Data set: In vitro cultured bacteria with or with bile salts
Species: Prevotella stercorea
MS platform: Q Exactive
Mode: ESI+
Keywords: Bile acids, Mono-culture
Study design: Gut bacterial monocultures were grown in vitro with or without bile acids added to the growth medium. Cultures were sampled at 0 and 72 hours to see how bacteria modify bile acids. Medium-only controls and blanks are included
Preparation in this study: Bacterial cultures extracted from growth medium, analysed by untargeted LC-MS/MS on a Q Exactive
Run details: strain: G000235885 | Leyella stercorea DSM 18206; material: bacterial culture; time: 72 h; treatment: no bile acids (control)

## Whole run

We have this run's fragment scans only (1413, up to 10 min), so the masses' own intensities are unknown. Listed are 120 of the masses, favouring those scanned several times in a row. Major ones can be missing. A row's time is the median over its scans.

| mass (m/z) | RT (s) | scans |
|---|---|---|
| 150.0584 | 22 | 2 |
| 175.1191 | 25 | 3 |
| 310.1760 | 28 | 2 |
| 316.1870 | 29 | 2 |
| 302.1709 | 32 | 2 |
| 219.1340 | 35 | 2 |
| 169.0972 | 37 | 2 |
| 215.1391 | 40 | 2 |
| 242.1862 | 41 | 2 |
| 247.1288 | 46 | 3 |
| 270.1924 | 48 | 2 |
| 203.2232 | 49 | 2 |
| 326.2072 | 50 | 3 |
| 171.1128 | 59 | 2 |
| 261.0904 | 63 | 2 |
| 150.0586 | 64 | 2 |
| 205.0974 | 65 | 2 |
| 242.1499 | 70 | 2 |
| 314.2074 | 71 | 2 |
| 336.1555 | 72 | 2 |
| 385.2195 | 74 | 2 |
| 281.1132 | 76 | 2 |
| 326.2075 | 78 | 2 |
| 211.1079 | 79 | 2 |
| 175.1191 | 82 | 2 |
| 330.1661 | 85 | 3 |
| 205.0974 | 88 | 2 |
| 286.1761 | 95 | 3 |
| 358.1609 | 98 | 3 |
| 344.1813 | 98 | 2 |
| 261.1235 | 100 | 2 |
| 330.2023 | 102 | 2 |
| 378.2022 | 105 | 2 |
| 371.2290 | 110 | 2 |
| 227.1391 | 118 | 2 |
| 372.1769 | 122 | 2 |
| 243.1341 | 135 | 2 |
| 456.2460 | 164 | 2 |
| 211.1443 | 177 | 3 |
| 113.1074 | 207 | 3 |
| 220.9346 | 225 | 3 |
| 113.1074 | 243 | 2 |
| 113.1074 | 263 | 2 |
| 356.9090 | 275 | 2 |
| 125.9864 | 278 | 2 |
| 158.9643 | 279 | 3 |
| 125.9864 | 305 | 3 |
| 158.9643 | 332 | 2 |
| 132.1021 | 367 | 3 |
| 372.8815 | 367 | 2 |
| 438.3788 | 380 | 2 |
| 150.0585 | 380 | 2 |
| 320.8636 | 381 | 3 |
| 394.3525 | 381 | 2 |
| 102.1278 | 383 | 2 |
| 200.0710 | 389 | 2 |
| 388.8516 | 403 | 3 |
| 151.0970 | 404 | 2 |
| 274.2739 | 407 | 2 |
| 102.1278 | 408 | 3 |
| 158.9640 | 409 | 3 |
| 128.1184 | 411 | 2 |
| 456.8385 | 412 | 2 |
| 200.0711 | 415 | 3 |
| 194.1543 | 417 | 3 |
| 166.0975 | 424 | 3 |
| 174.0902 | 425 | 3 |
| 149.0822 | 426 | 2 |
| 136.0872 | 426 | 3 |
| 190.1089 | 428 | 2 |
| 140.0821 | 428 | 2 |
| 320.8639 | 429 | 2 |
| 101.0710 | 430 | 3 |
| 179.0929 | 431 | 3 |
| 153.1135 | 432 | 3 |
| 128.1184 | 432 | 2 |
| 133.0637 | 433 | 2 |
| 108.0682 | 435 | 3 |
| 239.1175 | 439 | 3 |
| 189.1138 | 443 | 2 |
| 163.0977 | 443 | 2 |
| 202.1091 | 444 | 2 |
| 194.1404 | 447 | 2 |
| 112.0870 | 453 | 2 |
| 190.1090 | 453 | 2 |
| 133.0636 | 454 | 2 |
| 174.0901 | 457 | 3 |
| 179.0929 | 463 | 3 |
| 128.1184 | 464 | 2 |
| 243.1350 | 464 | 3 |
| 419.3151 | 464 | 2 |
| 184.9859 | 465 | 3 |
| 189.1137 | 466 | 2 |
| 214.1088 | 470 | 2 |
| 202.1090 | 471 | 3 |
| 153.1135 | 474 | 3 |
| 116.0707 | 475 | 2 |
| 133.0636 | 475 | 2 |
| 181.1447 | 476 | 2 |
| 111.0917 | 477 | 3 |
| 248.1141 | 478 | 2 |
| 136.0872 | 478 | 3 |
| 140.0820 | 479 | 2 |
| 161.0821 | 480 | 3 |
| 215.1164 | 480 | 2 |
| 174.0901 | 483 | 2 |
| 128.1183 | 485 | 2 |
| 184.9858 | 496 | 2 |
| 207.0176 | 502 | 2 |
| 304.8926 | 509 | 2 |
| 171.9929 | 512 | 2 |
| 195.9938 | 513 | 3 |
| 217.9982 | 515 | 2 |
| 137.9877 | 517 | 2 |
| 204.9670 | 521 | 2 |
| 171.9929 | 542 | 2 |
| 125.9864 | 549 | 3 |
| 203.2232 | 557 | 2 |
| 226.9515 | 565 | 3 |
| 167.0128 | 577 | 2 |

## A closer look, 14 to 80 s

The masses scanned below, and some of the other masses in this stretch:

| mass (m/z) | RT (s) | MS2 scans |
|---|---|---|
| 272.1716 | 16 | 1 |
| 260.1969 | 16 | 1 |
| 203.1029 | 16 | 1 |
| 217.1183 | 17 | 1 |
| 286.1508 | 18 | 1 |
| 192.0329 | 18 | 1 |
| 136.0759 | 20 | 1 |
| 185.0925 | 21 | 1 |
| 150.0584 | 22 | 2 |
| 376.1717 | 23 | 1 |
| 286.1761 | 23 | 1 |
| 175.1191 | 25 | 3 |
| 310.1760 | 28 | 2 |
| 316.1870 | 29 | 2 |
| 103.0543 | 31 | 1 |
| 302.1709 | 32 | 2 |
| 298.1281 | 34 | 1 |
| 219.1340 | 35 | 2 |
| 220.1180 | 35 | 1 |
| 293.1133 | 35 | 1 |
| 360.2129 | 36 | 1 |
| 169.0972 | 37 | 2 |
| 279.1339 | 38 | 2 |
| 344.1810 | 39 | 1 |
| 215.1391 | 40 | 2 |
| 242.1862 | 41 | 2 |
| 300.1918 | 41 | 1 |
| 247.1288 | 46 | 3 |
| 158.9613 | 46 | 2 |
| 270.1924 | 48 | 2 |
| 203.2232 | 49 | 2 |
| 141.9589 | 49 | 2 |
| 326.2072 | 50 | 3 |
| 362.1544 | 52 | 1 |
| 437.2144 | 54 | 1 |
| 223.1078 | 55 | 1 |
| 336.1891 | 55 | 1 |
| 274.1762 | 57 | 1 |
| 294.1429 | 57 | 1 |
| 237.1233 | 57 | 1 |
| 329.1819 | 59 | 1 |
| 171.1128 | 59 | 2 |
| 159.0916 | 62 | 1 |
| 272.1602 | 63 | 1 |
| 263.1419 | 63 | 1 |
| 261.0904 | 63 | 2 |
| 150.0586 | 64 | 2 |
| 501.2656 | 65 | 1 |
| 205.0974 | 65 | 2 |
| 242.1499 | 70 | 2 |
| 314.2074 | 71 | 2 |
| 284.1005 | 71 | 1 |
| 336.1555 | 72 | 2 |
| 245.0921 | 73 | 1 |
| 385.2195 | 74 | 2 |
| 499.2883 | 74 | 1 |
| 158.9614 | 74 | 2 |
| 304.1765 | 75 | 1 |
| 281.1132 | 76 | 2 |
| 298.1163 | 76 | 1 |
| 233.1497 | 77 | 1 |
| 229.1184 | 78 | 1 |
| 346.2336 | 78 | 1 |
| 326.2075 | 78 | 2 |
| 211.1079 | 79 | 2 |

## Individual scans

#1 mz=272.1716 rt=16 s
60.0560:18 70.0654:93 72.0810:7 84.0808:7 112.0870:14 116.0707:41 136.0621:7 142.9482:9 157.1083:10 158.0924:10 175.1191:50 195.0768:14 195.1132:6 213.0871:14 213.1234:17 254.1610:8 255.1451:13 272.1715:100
Likely formula C11H21N5O3 ([M+H]+, ion C11H22N5O3+). Estimated probability 0.94.
Possible structures for C11H21N5O3 [M+H]+ (probability): NC(N)=NCCCC(N)C(=O)N1CCCC1C(=O)O (0.40); Prolylarginine, N=C(N)NCCCC(NC(=O)C1CCCN1)C(=O)O (0.07); none of these (0.53)
Assigned peaks: 70.0654 C4H8N+; 72.0810 C4H10N+; 84.0808 C5H10N+; 112.0870 C5H10N3+; 116.0707 C5H10NO2+; 136.0621 C5H6N5+; 157.1083 C6H13N4O+; 158.0924 C6H12N3O2+; 175.1191 C6H15N4O2+ (loss of C5H7NO); 195.1132 C10H15N2O2+ (loss of CH7N3O); 213.1234 C10H17N2O3+ (loss of CH5N3); 254.1610 C11H20N5O2+ (loss of H2O); 255.1451 C11H19N4O3+ (loss of NH3); 272.1715 precursor

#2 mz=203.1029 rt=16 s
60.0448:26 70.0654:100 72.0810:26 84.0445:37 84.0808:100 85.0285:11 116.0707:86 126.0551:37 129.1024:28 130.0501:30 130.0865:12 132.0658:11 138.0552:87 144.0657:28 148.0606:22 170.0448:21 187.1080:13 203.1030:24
Ion formula C8H15N2O4+; adduct and structure open. Estimated probability 1.00. Likely class: Carboxylic acids and derivatives.
Assigned peaks: 60.0448 C2H6NO+; 70.0654 C4H8N+; 72.0810 C4H10N+; 84.0445 C4H6NO+; 84.0808 C5H10N+; 85.0285 C4H5O2+; 116.0707 C5H10NO2+ (loss of C3H5NO2); 126.0551 C6H8NO2+ (loss of C2H7NO2); 129.1024 C6H13N2O+ (loss of C2H2O3); 130.0501 C5H8NO3+ (loss of C3H7NO); 130.0865 C6H12NO2+ (loss of C2H3NO2); 132.0658 C5H10NO3+ (loss of C3H5NO); 138.0552 C7H8NO2+; 144.0657 C6H10NO3+ (loss of C2H5NO); 148.0606 C5H10NO4+ (loss of C3H5N); 203.1030 precursor

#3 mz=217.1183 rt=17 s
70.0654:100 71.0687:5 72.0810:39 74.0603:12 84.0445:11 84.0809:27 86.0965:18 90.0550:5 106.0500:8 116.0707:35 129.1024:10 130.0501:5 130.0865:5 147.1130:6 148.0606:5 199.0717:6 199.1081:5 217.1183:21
Likely formula C9H16N2O4 ([M+H]+, ion C9H17N2O4+). Estimated probability 0.99.
Assigned peaks: 70.0654 C4H8N+; 72.0810 C4H10N+; 74.0603 C3H8NO+; 84.0445 C4H6NO+; 84.0809 C5H10N+; 86.0965 C5H12N+; 90.0550 C3H8NO2+; 106.0500 C3H8NO3+; 116.0707 C5H10NO2+; 129.1024 C6H13N2O+ (loss of C3H4O3); 130.0501 C5H8NO3+ (loss of C4H9NO); 130.0865 C6H12NO2+ (loss of C3H5NO2); 147.1130 C6H15N2O2+ (loss of C3H2O2); 148.0606 C5H10NO4+ (loss of C4H7N); 199.1081 C9H15N2O3+ (loss of H2O); 217.1183 precursor

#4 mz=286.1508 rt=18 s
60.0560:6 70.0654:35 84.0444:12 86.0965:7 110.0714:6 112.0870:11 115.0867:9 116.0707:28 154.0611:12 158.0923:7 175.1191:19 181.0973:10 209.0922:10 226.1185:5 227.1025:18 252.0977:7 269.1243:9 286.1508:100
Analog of Prolylarginine (N=C(N)NCCCC(NC(=O)C1CCCN1)C(=O)O); mass difference +13.9793, +O -H2. Formula C11H19N5O4, [M+H]+. Treat the relationship as a lead only.
Assigned peaks: 70.0654 C4H8N+; 84.0444 C4H6NO+; 110.0714 C5H8N3+; 112.0870 C5H10N3+; 115.0867 C5H11N2O+; 116.0707 C5H10NO2+; 154.0611 C6H8N3O2+; 158.0923 C6H12N3O2+; 175.1191 C6H15N4O2+; 209.0922 C10H13N2O3+ (loss of CH7N3O); 226.1185 C10H16N3O3+ (loss of CH4N2O); 227.1025 C10H15N2O4+ (loss of CH5N3); 269.1243 C11H17N4O4+ (loss of NH3); 286.1508 precursor

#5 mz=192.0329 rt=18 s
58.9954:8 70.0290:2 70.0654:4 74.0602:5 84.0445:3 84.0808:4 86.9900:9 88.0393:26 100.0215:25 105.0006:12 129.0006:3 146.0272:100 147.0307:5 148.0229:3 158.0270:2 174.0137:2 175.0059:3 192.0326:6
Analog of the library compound (O=C(O)CC(NCCS)C(=O)O); mass difference -2.0157, -H2. Formula C6H9NO4S, [M+H]+. Most simply two fewer hydrogens (one more ring or double bond), position undetermined. The formula is firmer than the structure.
Assigned peaks: 58.9954 C2H3S+; 86.9900 C3H3OS+; 88.0393 C3H6NO2+; 100.0215 C4H6NS+ (loss of C2H4O4); 105.0006 C3H5O2S+ (loss of C3H5NO2); 129.0006 C5H5O2S+ (loss of CH5NO2); 146.0272 C5H8NO2S+ (loss of CH2O2); 192.0326 precursor

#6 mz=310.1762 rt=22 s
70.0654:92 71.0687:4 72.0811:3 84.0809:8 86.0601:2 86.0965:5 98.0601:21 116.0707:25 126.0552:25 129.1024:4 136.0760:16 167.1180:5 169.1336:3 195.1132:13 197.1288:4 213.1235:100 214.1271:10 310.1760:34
[M+H]+ of C15H23N3O4; probably Pro-Pro-Pro, O=C(O)C1CCCN1C(=O)C1CCCN1C(=O)C1CCCN1 or a near isomer. Estimated probability 0.78. Likely class: Polypeptides.
Assigned peaks: 70.0654 C4H8N+; 84.0809 C5H10N+; 86.0965 C5H12N+; 98.0601 C5H8NO+; 116.0707 C5H10NO2+; 126.0552 C6H8NO2+; 136.0760 C8H10NO+; 167.1180 C9H15N2O+; 195.1132 C10H15N2O2+; 213.1235 C10H17N2O3+ (loss of C5H7NO); 310.1760 precursor

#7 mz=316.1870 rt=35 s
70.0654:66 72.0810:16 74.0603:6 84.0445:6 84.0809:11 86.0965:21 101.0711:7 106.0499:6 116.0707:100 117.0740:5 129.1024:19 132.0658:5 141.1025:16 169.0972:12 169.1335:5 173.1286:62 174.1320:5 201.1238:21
[M+H]+ of C14H25N3O5; a weak lead is Thr-Val-Pro, CC(C)C(NC(=O)C(N)C(C)O)C(=O)N1CCCC1C(=O)O or something close to it. Estimated probability 0.51.
Possible structures for C14H25N3O5 [M+H]+ (probability): Thr-Val-Pro, CC(C)C(NC(=O)C(N)C(C)O)C(=O)N1CCCC1C(=O)O (0.24); Val-Thr-Pro, CC(C)C(N)C(=O)NC(C(=O)N1CCCC1C(=O)O)C(C)O (0.09); none of these (0.67)
Assigned peaks: 70.0654 C4H8N+; 72.0810 C4H10N+; 74.0603 C3H8NO+; 84.0445 C4H6NO+; 84.0809 C5H10N+; 86.0965 C5H12N+; 101.0711 C4H9N2O+; 106.0499 C3H8NO3+; 116.0707 C5H10NO2+; 129.1024 C6H13N2O+; 132.0658 C5H10NO3+; 141.1025 C7H13N2O+; 169.0972 C8H13N2O2+; 169.1335 C9H17N2O+; 173.1286 C8H17N2O2+; 201.1238 C9H17N2O3+

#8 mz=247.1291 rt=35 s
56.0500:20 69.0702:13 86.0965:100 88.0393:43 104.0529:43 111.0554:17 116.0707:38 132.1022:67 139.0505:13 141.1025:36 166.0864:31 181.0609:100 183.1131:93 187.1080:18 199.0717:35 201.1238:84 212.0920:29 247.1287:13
[M+H]+ of C10H18N2O5; a weak lead is aspartylleucine, CC(C)CC(NC(=O)C(N)CC(=O)O)C(=O)O or something close to it. Estimated probability 0.60.
Assigned peaks: 56.0500 C3H6N+; 69.0702 C5H9+; 86.0965 C5H12N+; 88.0393 C3H6NO2+; 111.0554 C5H7N2O+; 116.0707 C5H10NO2+; 132.1022 C6H14NO2+; 141.1025 C7H13N2O+; 166.0864 C9H12NO2+; 181.0609 C8H9N2O3+; 183.1131 C9H15N2O2+ (loss of CH2O2 + H2O); 187.1080 C8H15N2O3+ (loss of C2H4O2); 199.0717 C8H11N2O4+; 201.1238 C9H17N2O3+ (loss of CH2O2); 212.0920 C10H14NO4+ (loss of H2O + NH3); 247.1287 precursor

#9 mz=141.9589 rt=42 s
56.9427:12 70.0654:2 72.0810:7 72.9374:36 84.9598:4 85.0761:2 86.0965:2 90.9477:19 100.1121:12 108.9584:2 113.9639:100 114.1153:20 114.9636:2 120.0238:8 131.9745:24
Likely inorganic or metal-containing ion. Estimated probability 0.80.

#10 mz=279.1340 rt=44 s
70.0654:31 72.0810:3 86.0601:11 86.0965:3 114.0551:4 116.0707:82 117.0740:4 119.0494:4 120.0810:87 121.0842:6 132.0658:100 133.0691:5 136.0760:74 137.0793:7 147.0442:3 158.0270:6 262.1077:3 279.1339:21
[M+H]+ of C14H18N2O4; probably tyrosyl-proline, NC(Cc1ccc(O)cc1)C(=O)N1CCCC1C(=O)O or a near isomer. Estimated probability 0.71.
Possible structures for C14H18N2O4 [M+H]+ (probability): tyrosyl-proline, NC(Cc1ccc(O)cc1)C(=O)N1CCCC1C(=O)O (0.32); NC(Cc1ccccc1)C(=O)N1CC(O)CC1C(=O)O (0.12); none of these (0.56)
Assigned peaks: 70.0654 C4H8N+; 86.0601 C4H8NO+; 116.0707 C5H10NO2+; 119.0494 C8H7O+; 120.0810 C8H10N+; 132.0658 C5H10NO3+; 136.0760 C8H10NO+; 279.1339 precursor

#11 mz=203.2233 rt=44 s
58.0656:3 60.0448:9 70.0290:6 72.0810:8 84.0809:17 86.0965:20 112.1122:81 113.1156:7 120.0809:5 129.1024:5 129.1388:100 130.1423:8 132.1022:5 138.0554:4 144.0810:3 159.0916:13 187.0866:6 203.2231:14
Likely Spermine, NCCCNCCCCNCCCN (C10H26N4, [M+H]+). A better scan would help confirm this. Estimated probability 0.85.
Possible structures for C10H26N4 [M+H]+ (probability): Spermine, NCCCNCCCCNCCCN (0.85); none of these (0.15)
Assigned peaks: 72.0810 C4H10N+; 84.0809 C5H10N+; 86.0965 C5H12N+; 129.1388 C7H17N2+ (*CCCCNCCCN); 203.2231 precursor

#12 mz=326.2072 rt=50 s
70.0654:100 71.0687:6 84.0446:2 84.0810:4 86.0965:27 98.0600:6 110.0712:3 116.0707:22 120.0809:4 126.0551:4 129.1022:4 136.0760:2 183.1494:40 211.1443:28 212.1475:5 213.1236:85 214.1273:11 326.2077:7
[M+H]+ of C16H27N3O4; a weak lead is Ile-Pro-Pro, CCC(C)C(N)C(=O)N1CCCC1C(=O)N1CCCC1C(=O)O or something close to it. Estimated probability 0.56. Likely class: Polypeptides.
Assigned peaks: 70.0654 C4H8N+; 86.0965 C5H12N+; 98.0600 C5H8NO+; 116.0707 C5H10NO2+; 126.0551 C6H8NO2+; 183.1494 C10H19N2O+; 211.1443 C11H19N2O2+; 213.1236 C10H17N2O3+; 326.2077 precursor

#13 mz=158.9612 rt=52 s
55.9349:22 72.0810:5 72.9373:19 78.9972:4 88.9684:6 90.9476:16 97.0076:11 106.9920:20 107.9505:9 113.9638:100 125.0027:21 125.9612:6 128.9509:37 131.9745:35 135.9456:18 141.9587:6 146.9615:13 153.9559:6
Likely inorganic or metal-containing ion. Estimated probability 0.80.

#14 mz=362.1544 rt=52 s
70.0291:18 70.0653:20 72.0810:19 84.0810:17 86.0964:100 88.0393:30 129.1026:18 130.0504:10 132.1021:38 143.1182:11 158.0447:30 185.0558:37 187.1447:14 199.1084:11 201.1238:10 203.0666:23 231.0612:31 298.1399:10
Likely formula C14H23N3O8 ([M+H]+, ion C14H24N3O8+). Estimated probability 0.94.
Possible structures for C14H23N3O8 [M+H]+ (probability): Asp-Asp-Ile, CCC(C)C(NC(=O)C(CC(=O)O)NC(=O)C(N)CC(=O)O)C(=O)O (0.15); Asp-Asp-Leu, CC(C)CC(NC(=O)C(CC(=O)O)NC(=O)C(N)CC(=O)O)C(=O)O (0.14); none of these (0.71)
Assigned peaks: 70.0291 C3H4NO+; 70.0653 C4H8N+; 72.0810 C4H10N+; 84.0810 C5H10N+; 86.0964 C5H12N+; 88.0393 C3H6NO2+; 129.1026 C6H13N2O+; 130.0504 C5H8NO3+; 132.1021 C6H14NO2+; 143.1182 C7H15N2O+; 158.0447 C6H8NO4+; 185.0558 C7H9N2O4+; 187.1447 C9H19N2O2+; 199.1084 C9H15N2O3+; 201.1238 C9H17N2O3+; 203.0666 C7H11N2O5+; 231.0612 C8H11N2O6+; 298.1399 C13H20N3O5+ (loss of CH2O2 + H2O)

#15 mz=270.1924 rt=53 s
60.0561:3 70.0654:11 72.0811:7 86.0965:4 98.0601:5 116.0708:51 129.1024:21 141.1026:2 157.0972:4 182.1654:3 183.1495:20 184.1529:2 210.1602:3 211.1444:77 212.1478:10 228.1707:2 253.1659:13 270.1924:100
[M+H]+ of C12H23N5O2; a weak lead is cyclo(L-Leu-Arg), CC(C)CC1NC(=O)C(CCCNC(=N)N)NC1=O or something close to it. Estimated probability 0.50. Likely class: Carboxylic acids and derivatives.
Possible structures for C12H23N5O2 [M+H]+ (probability): cyclo(L-Leu-Arg), CC(C)CC1NC(=O)C(CCCNC(=N)N)NC1=O (0.36); CCC(C)C1NC(=O)C(CCCNC(=N)N)NC1=O (in silico) (0.08); none of these (0.56)
Assigned peaks: 70.0654 C4H8N+; 72.0811 C4H10N+; 86.0965 C5H12N+; 98.0601 C5H8NO+; 116.0708 C5H10NO2+; 129.1024 C6H13N2O+; 157.0972 C7H13N2O2+; 183.1495 C10H19N2O+ (loss of C2H5N3O); 211.1444 C11H19N2O2+ (loss of CH5N3); 253.1659 C12H21N4O2+ (loss of NH3); 270.1924 precursor

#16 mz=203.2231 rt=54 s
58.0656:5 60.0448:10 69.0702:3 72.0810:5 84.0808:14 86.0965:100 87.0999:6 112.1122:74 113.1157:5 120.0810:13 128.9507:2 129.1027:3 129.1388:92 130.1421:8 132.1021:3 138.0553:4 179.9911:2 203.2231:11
Likely Spermine, NCCCNCCCCNCCCN (C10H26N4, [M+H]+). Estimated probability 0.88.
Possible structures for C10H26N4 [M+H]+ (probability): Spermine, NCCCNCCCCNCCCN (0.88); none of these (0.12)
Assigned peaks: 58.0656 C3H8N+; 72.0810 C4H10N+; 84.0808 C5H10N+; 86.0965 C5H12N+; 129.1388 C7H17N2+ (*CCCCNCCCN); 203.2231 precursor

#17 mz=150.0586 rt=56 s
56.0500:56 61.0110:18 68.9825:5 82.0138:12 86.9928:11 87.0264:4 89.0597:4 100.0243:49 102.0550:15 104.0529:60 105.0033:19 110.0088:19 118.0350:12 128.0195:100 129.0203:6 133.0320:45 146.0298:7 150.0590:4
Ion formula C5H12NO2S+; adduct and structure open. Some main peaks are unassigned, so the spectrum may be mixed.

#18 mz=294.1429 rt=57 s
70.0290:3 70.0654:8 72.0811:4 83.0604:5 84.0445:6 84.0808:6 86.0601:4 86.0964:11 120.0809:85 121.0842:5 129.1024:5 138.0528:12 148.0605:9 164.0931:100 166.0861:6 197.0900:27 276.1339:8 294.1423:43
Likely formula C12H21N3O4 ([M+Na]+, ion C12H21N3NaO4+). This ion alone may not settle the call. Estimated probability 0.74.
Assigned peaks: 70.0654 C4H8N+; 83.0604 C4H7N2+; 84.0445 C4H6NO+; 84.0808 C5H10N+; 86.0964 C5H12N+; 120.0809 C8H10N+; 129.1024 C6H13N2O+; 138.0528 C5H9NNaO2+; 148.0605 C5H10NO4+; 166.0861 C9H12NO2+; 197.0900 C7H14N2NaO3+ (loss of C5H7NO); 294.1423 precursor

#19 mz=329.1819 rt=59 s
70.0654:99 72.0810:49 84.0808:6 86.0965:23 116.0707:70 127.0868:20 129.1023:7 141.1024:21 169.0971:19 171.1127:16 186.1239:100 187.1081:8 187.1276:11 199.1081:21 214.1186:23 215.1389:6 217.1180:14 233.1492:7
[M+H]+ of C14H24N4O5; a weak lead is Asn-Val-Pro, CC(C)C(NC(=O)C(N)CC(N)=O)C(=O)N1CCCC1C(=O)O or something close to it. Estimated probability 0.67.
Assigned peaks: 70.0654 C4H8N+; 72.0810 C4H10N+; 84.0808 C5H10N+; 86.0965 C5H12N+; 116.0707 C5H10NO2+; 127.0868 C6H11N2O+; 129.1023 C6H13N2O+; 141.1024 C7H13N2O+; 169.0971 C8H13N2O2+; 171.1127 C8H15N2O2+; 186.1239 C8H16N3O2+; 187.1081 C8H15N2O3+; 199.1081 C9H15N2O3+; 214.1186 C9H16N3O3+; 215.1389 C10H19N2O3+; 217.1180 C9H17N2O4+; 233.1492 C10H21N2O4+ (loss of C4H4N2O)

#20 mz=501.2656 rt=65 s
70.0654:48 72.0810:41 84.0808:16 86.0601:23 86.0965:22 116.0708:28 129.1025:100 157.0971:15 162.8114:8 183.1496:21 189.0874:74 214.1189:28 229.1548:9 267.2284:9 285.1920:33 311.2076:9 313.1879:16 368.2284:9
Small ions: 157.0971 C7H13N2O2+, 129.1025 C6H13N2O+, 116.0708 C5H10NO2+, 86.0965 C5H12N+, 86.0601 C4H8NO+, 84.0808 C5H10N+, 72.0810 C4H10N+, 70.0654 C4H8N+. Often a marker: 86.0965 (leucine or isoleucine immonium), 84.0808 (lysine or pipecolate immonium), 70.0654 (proline immonium); isomers are possible. No formula scored well. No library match.

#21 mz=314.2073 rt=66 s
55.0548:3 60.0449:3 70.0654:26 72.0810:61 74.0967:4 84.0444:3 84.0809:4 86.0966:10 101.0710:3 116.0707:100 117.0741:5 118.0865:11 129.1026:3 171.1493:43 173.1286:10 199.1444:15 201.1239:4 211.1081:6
[M+H]+ of C15H27N3O4; a weak lead is Val-Val-Pro, CC(C)C(N)C(=O)NC(C(=O)N1CCCC1C(=O)O)C(C)C or something close to it. Estimated probability 0.60.
Assigned peaks: 70.0654 C4H8N+; 72.0810 C4H10N+; 84.0809 C5H10N+; 86.0966 C5H12N+; 116.0707 C5H10NO2+; 118.0865 C5H12NO2+; 171.1493 C9H19N2O+; 173.1286 C8H17N2O2+; 199.1444 C10H19N2O2+; 211.1081 C10H15N2O3+

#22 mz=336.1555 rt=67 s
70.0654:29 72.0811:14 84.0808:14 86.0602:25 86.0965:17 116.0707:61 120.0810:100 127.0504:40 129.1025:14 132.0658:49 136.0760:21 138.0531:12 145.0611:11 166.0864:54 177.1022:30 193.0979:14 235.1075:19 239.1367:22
Ion formula probably C16H22N3O5+. Estimated probability 0.60.
Assigned peaks: 70.0654 C4H8N+; 72.0811 C4H10N+; 84.0808 C5H10N+; 86.0602 C4H8NO+; 86.0965 C5H12N+; 116.0707 C5H10NO2+; 120.0810 C8H10N+; 127.0504 C5H7N2O2+; 129.1025 C6H13N2O+; 132.0658 C5H10NO3+; 136.0760 C8H10NO+; 145.0611 C5H9N2O3+; 166.0864 C9H12NO2+; 177.1022 C10H13N2O+; 193.0979 C10H13N2O2+; 235.1075 C12H15N2O3+

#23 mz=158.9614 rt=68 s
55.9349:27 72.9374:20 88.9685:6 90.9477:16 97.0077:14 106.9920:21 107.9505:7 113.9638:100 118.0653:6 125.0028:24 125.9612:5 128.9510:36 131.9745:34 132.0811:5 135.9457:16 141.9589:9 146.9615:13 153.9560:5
Likely salt cluster ion. Estimated probability 0.80.

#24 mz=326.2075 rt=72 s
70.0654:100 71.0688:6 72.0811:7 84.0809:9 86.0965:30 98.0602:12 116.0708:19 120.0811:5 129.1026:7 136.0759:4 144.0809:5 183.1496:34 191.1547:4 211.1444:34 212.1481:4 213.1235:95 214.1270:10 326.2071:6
[M+H]+ of C16H27N3O4; a weak lead is Ile-Pro-Pro, CCC(C)C(N)C(=O)N1CCCC1C(=O)N1CCCC1C(=O)O or something close to it. Estimated probability 0.56. Likely class: Polypeptides.
Assigned peaks: 70.0654 C4H8N+; 72.0811 C4H10N+; 84.0809 C5H10N+; 86.0965 C5H12N+; 98.0602 C5H8NO+; 116.0708 C5H10NO2+; 120.0811 C8H10N+; 129.1026 C6H13N2O+; 144.0809 C10H10N+; 183.1496 C10H19N2O+; 191.1547 C12H19N2+; 211.1444 C11H19N2O2+; 213.1235 C10H17N2O3+; 326.2071 precursor

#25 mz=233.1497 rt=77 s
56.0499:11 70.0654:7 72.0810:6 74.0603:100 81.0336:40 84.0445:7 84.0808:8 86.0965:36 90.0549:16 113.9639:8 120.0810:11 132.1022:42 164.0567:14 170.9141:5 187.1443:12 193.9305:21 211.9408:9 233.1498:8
Likely formula C10H20N2O4 ([M+H]+, ion C10H21N2O4+). Estimated probability 0.99.
Possible structures for C10H20N2O4 [M+H]+ (probability): Threonylleucine, CC(C)CC(NC(=O)C(N)C(C)O)C(=O)O (0.06); Thr-Ile, CCC(C)C(NC(=O)C(N)C(C)O)C(=O)O (0.05); none of these (0.89)
Assigned peaks: 56.0499 C3H6N+; 70.0654 C4H8N+; 72.0810 C4H10N+; 74.0603 C3H8NO+; 81.0336 C5H5O+; 84.0445 C4H6NO+; 84.0808 C5H10N+; 86.0965 C5H12N+; 90.0549 C3H8NO2+; 120.0810 C8H10N+; 132.1022 C6H14NO2+; 187.1443 C9H19N2O2+ (loss of CH2O2); 233.1498 precursor

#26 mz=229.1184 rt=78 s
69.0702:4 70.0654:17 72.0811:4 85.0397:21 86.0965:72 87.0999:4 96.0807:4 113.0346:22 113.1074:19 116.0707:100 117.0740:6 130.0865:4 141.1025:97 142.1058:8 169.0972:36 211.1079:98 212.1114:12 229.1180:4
Likely formula C10H16N2O4 ([M+H]+, ion C10H17N2O4+). Estimated probability 0.97.
Possible structures for C10H16N2O4 [M+H]+ (probability): CC(C)CC1NC(=O)C(CC(=O)O)NC1=O (0.17); 2-(5-butan-2-yl-3,6-dioxopiperazin-2-yl)acetic acid, CCC(C)C1NC(=O)C(CC(=O)O)NC1=O (in silico) (0.04); none of these (0.79)
Assigned peaks: 70.0654 C4H8N+; 85.0397 C3H5N2O+; 86.0965 C5H12N+; 96.0807 C6H10N+; 113.0346 C4H5N2O2+; 113.1074 C6H13N2+; 116.0707 C5H10NO2+; 141.1025 C7H13N2O+ (loss of C3H4O3); 169.0972 C8H13N2O2+ (loss of C2H4O2); 211.1079 C10H15N2O3+ (loss of H2O); 229.1180 precursor

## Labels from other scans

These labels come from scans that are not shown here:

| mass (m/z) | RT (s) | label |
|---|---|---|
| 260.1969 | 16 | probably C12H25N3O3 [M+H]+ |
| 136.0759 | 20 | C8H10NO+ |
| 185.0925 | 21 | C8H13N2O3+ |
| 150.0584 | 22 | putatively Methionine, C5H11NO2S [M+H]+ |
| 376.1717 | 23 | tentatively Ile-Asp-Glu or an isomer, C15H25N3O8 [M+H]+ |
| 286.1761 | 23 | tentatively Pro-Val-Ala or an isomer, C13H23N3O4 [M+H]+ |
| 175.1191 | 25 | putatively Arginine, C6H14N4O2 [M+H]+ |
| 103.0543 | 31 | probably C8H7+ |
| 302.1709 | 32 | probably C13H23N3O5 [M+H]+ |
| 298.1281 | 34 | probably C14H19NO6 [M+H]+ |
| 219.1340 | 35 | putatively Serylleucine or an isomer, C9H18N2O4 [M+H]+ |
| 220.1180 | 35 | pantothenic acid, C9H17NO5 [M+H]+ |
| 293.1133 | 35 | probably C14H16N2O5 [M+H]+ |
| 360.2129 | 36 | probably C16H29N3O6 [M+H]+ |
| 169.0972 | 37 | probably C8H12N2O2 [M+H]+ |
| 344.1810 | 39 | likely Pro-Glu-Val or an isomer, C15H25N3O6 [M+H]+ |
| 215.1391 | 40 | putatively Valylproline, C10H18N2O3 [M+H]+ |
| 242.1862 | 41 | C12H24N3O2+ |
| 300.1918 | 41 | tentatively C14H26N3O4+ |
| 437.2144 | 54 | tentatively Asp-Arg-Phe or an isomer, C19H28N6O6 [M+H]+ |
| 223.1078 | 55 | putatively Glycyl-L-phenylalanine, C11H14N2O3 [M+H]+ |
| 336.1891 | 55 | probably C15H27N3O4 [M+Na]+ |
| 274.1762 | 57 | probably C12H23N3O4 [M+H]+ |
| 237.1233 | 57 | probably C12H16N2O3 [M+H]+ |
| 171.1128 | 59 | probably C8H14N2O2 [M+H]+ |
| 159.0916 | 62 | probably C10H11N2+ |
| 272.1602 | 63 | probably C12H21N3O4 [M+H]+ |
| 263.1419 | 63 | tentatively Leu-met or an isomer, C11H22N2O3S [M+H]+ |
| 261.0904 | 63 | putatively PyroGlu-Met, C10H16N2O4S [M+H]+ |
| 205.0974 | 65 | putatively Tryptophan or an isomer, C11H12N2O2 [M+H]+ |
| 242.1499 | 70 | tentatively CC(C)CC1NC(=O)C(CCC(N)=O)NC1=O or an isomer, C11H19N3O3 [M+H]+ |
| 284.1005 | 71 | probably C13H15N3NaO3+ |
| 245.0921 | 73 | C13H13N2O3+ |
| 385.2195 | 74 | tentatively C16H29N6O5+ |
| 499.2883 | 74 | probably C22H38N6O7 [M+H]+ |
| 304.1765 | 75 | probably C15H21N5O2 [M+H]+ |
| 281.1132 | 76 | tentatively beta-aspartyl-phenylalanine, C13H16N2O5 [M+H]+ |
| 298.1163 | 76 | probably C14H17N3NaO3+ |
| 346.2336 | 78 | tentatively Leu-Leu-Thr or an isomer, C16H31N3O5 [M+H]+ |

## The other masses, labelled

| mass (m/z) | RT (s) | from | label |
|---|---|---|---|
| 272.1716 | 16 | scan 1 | probably C11H21N5O3 [M+H]+ |
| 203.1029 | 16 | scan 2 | C8H15N2O4+ |
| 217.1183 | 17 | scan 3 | probably C9H16N2O4 [M+H]+ |
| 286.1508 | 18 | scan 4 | probably C11H19N5O4 [M+H]+ |
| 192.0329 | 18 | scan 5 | probably C6H9NO4S [M+H]+ |
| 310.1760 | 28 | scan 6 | likely Pro-Pro-Pro or an isomer, C15H23N3O4 [M+H]+ |
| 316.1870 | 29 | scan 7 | tentatively Thr-Val-Pro or an isomer, C14H25N3O5 [M+H]+ |
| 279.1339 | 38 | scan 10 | likely tyrosyl-proline or an isomer, C14H18N2O4 [M+H]+ |
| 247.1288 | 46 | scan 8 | tentatively aspartylleucine or an isomer, C10H18N2O5 [M+H]+ |
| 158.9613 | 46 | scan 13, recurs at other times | probably an inorganic or metal-containing ion (perhaps background, or a peak's tail) |
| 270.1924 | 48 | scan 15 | tentatively cyclo(L-Leu-Arg) or an isomer, C12H23N5O2 [M+H]+ |
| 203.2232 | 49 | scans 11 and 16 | likely Spermine, C10H26N4 [M+H]+ |
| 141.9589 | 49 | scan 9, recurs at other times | probably an inorganic or metal-containing ion (perhaps background, or a peak's tail) |
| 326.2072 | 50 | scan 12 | tentatively Ile-Pro-Pro or an isomer, C16H27N3O4 [M+H]+ |
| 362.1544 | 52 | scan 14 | probably C14H23N3O8 [M+H]+ |
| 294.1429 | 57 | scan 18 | probably C12H21N3O4 [M+Na]+ |
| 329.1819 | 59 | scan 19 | tentatively Asn-Val-Pro or an isomer, C14H24N4O5 [M+H]+ |
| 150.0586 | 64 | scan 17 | probably C5H12NO2S+ (the spectrum may be mixed) |
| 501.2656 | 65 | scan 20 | unassigned |
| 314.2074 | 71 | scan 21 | tentatively Val-Val-Pro or an isomer, C15H27N3O4 [M+H]+ |
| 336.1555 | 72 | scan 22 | tentatively C16H22N3O5+ |
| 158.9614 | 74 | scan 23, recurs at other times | probably a salt cluster ion (perhaps background, or a peak's tail) |
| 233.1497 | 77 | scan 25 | probably C10H20N2O4 [M+H]+ |
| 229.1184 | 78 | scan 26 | probably C10H16N2O4 [M+H]+ |
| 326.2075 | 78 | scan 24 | tentatively Ile-Pro-Pro or an isomer, C16H27N3O4 [M+H]+ |
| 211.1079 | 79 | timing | probably [M+H-H2O]+ of the molecule that gives 229.1184 (C10H16N2O4) |

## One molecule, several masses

- At 78 s, 2 masses probably come from one molecule, C10H16N2O4: 229.1184 [M+H]+ and 211.1079 [M+H-H2O]+.